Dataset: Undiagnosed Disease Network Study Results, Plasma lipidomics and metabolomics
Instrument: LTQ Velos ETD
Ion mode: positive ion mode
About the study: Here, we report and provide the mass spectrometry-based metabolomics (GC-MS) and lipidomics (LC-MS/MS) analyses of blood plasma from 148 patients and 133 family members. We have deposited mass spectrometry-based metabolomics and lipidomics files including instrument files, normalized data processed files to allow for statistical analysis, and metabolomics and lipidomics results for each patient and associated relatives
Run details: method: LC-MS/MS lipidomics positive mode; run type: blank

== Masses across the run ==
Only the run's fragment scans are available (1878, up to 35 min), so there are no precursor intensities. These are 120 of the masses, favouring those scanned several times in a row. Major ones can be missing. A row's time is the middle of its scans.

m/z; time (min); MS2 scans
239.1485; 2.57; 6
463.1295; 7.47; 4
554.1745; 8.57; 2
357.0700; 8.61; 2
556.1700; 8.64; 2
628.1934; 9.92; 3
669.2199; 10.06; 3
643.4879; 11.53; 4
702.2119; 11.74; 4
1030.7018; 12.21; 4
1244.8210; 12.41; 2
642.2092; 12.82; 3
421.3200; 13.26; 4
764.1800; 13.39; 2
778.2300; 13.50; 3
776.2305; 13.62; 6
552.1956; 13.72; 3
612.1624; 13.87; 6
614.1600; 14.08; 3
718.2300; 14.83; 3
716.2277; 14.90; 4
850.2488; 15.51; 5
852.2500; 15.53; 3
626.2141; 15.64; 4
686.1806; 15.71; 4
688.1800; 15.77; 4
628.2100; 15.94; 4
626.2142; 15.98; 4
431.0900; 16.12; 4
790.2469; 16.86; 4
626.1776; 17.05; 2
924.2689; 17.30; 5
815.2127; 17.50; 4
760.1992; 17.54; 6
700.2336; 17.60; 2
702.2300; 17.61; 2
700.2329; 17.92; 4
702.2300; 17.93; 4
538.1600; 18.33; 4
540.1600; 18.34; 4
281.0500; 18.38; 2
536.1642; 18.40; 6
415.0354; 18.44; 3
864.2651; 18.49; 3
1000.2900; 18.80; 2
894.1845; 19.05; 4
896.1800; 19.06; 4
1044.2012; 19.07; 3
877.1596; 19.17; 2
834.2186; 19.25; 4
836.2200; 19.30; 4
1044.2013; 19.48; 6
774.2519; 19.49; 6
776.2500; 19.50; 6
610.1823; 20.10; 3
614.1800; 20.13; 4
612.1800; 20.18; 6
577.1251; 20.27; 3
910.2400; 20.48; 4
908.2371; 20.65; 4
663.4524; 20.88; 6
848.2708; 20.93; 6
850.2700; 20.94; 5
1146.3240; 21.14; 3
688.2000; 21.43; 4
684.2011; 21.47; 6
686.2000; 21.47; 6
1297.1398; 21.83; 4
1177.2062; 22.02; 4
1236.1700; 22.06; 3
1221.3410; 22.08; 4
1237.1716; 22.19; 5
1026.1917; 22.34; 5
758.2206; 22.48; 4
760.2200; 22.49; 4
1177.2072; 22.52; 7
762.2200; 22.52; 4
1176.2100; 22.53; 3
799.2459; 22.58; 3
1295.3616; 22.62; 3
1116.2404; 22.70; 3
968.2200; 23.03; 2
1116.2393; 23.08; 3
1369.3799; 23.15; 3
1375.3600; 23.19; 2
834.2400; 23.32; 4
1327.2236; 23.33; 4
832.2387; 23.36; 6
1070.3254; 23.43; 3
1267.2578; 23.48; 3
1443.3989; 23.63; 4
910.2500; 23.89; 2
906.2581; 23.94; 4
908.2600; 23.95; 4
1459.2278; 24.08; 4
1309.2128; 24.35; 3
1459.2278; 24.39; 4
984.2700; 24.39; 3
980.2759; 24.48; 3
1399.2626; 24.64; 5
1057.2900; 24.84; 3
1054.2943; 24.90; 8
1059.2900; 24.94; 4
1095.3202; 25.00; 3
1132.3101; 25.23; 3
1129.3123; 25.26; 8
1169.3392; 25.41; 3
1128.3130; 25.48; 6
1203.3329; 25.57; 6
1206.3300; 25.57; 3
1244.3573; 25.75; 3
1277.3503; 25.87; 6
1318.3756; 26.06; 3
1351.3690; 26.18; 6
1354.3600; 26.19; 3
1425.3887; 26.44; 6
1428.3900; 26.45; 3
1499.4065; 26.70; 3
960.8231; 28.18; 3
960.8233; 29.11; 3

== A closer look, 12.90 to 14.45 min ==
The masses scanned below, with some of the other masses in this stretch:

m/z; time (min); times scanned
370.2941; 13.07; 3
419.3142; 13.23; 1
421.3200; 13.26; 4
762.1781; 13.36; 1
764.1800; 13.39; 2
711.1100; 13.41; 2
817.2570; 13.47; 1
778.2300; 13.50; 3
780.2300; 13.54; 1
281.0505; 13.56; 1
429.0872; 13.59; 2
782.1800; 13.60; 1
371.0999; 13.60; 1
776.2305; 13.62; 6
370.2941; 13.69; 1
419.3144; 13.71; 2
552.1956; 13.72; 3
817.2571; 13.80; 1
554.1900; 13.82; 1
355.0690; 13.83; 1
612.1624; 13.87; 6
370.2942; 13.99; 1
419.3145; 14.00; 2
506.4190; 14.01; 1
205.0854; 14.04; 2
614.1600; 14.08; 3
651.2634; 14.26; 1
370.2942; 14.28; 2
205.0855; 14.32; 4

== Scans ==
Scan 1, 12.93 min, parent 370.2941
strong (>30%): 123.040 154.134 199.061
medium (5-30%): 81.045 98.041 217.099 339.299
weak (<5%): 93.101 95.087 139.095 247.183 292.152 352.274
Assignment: Ion formula probably C21H40NO4+. This scan alone may not settle the call.

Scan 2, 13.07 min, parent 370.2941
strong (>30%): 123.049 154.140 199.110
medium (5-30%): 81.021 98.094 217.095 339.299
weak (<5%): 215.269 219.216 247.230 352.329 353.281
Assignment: Ion formula probably C21H40NO4+. This scan alone may not settle the call. Some main peaks are unassigned, so the spectrum may be mixed.

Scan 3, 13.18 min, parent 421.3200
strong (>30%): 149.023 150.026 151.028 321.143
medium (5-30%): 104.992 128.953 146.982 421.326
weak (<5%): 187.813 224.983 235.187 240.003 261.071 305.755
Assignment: Ion formula probably C26H43O4+. The selected precursor is its M+2 isotope peak.

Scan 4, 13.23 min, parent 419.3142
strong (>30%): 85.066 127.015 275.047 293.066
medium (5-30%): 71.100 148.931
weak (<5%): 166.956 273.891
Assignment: The ion is C26H43O4+. This scan alone may not settle the call. Some main peaks are unassigned, so the spectrum may be mixed.

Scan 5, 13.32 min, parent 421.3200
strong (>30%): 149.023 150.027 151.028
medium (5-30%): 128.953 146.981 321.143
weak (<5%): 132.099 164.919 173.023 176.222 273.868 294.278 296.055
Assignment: Ion formula probably C26H43O4+. The selected precursor is its M+2 isotope peak.

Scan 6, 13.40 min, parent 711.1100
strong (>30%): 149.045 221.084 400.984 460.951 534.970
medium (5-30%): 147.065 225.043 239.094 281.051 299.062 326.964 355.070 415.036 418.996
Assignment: Reads as siloxane background ion. (p = 0.95)

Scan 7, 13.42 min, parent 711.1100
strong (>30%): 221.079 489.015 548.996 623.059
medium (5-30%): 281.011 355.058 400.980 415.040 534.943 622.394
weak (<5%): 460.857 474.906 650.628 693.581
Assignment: Reads as siloxane background ion. This scan alone may not settle the call. (p = 0.93)

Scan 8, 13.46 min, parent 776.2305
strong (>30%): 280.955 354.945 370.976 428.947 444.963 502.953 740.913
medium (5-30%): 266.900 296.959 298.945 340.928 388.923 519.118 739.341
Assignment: Reads as siloxane background ion. This scan alone may not settle the call. (p = 0.93)

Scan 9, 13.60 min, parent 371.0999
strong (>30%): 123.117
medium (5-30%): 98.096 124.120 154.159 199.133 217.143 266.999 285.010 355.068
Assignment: Small ions: 154.159 C10H20N+, 123.117 C9H15+, 98.096 C6H12N+.

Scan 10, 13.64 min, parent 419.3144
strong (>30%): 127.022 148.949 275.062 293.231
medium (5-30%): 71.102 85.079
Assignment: The ion is C26H43O4+. This scan alone may not settle the call. Some main peaks are unassigned, so the spectrum may be mixed.

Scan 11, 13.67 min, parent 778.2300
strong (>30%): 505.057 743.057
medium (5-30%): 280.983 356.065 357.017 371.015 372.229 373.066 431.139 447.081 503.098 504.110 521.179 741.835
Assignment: Reads as siloxane background ion. This scan alone may not settle the call. (p = 0.93)

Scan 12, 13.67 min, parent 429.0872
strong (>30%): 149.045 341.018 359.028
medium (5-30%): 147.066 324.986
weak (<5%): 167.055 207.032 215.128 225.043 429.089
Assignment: Reads as siloxane background ion. (p = 0.95)

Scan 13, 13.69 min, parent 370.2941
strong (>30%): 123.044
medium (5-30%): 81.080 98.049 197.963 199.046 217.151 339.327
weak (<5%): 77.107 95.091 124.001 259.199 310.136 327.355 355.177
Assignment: Ion formula probably C21H40NO4+. (p = 0.78).
Assigned peaks: 123.044 C7H7O2+

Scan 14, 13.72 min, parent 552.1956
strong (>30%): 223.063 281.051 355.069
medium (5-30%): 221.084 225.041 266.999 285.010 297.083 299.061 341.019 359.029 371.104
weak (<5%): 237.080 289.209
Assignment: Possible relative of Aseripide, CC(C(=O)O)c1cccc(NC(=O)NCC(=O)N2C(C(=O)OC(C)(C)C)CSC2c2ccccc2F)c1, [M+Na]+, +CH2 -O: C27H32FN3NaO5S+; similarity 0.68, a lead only.

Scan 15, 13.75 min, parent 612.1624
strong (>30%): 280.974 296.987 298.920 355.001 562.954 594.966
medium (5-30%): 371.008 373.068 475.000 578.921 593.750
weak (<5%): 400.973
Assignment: Reads as siloxane background ion. This scan alone may not settle the call. (p = 0.93)

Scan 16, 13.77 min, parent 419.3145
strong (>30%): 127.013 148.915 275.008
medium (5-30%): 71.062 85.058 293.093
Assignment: The ion is C26H43O4+. This scan alone may not settle the call. Some main peaks are unassigned, so the spectrum may be mixed.

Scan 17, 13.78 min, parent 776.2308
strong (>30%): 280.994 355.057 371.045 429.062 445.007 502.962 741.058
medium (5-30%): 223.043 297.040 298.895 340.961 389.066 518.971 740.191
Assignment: Reads as siloxane background ion. This scan alone may not settle the call. (p = 0.93)

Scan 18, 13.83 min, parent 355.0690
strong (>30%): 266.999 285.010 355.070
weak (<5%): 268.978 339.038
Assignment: Reads as siloxane background ion. (p = 0.95)

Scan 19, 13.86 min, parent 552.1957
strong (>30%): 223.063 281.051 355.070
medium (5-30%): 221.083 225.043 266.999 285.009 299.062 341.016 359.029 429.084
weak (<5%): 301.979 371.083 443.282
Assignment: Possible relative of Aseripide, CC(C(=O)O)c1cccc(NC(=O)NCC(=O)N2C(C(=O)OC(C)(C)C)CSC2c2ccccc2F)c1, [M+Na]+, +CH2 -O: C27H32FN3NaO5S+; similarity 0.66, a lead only.

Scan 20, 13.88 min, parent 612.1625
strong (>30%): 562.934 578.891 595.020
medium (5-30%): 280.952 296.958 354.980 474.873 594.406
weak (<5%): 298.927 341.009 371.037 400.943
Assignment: Reads as siloxane background ion. This scan alone may not settle the call. (p = 0.93)

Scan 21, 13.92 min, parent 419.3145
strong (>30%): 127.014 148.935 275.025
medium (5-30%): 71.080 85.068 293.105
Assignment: The ion is C26H43O4+. This scan alone may not settle the call. Some main peaks are unassigned, so the spectrum may be mixed.

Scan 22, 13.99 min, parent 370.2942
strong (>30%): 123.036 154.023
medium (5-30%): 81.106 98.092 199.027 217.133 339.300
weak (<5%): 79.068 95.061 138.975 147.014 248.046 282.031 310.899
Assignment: Ion formula probably C21H40NO4+. This scan alone may not settle the call. Some main peaks are unassigned, so the spectrum may be mixed.

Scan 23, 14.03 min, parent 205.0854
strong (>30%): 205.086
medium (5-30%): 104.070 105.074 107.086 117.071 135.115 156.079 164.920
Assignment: Ion formula probably C12H13O3+. This scan alone may not settle the call.

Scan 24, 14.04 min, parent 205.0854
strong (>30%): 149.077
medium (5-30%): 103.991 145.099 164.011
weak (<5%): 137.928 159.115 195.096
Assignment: Ion formula probably C12H13O3+. This scan alone may not settle the call. Some main peaks are unassigned, so the spectrum may be mixed.

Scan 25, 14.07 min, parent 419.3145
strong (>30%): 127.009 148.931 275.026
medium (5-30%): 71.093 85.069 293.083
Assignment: Ion formula probably C26H43O4+. This scan alone may not settle the call. Some main peaks are unassigned, so the spectrum may be mixed.

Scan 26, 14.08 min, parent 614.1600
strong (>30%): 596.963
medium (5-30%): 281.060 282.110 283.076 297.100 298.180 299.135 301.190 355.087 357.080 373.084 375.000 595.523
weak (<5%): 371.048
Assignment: Reads as siloxane background ion. This scan alone may not settle the call. (p = 0.93)

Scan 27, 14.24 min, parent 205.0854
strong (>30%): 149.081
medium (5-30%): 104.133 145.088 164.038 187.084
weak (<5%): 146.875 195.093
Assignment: Ion formula probably C12H13O3+. This scan alone may not settle the call. Some main peaks are unassigned, so the spectrum may be mixed.

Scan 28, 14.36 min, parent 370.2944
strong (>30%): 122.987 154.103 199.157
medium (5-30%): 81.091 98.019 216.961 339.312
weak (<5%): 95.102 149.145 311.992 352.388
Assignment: Ion formula probably C21H40NO4+. This scan alone may not settle the call. Some main peaks are unassigned, so the spectrum may be mixed.

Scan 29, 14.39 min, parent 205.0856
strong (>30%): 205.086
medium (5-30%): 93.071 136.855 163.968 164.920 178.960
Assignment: Reads as inorganic or metal-containing ion. This scan alone may not settle the call. (p = 0.72)

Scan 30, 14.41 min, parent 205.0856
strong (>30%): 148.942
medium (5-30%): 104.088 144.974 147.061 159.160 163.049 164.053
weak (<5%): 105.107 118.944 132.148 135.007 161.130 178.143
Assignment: Ion formula probably C12H13O3+. This scan alone may not settle the call. Some main peaks are unassigned, so the spectrum may be mixed.

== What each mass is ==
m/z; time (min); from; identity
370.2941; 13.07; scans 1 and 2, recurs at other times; tentatively C21H40NO4+ (perhaps background, or a peak's tail)
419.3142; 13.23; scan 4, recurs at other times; probably C26H43O4+ (the spectrum may be mixed) (perhaps background, or a peak's tail)
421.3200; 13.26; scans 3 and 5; perhaps an isotope peak of C26H43O4+
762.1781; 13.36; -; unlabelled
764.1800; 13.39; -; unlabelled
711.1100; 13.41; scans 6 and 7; probably a siloxane background ion
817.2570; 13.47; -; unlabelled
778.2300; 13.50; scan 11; probably a siloxane background ion
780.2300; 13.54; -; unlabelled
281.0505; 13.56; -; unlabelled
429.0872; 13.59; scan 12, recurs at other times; probably a siloxane background ion (perhaps background, or a peak's tail)
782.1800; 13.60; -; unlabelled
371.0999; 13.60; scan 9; unlabelled
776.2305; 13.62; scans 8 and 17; probably a siloxane background ion
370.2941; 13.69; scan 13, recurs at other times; tentatively C21H40NO4+ (perhaps background, or a peak's tail)
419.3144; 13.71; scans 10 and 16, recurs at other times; probably C26H43O4+ (the spectrum may be mixed) (perhaps background, or a peak's tail)
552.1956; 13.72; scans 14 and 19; unlabelled
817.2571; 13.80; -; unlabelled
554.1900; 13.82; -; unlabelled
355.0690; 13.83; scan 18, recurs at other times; probably a siloxane background ion (perhaps background, or a peak's tail)
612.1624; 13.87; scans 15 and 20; probably a siloxane background ion
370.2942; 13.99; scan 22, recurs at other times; tentatively C21H40NO4+ (the spectrum may be mixed) (perhaps background, or a peak's tail)
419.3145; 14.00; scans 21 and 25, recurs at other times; probably C26H43O4+ (the spectrum may be mixed) (perhaps background, or a peak's tail)
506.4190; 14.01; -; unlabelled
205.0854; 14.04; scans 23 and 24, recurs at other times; tentatively C12H13O3+ (perhaps background, or a peak's tail)
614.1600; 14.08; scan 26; probably a siloxane background ion
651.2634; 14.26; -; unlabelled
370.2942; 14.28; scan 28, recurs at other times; tentatively C21H40NO4+ (the spectrum may be mixed) (perhaps background, or a peak's tail)
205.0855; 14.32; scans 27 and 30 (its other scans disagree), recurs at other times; tentatively C12H13O3+ (the spectrum may be mixed) (perhaps background, or a peak's tail)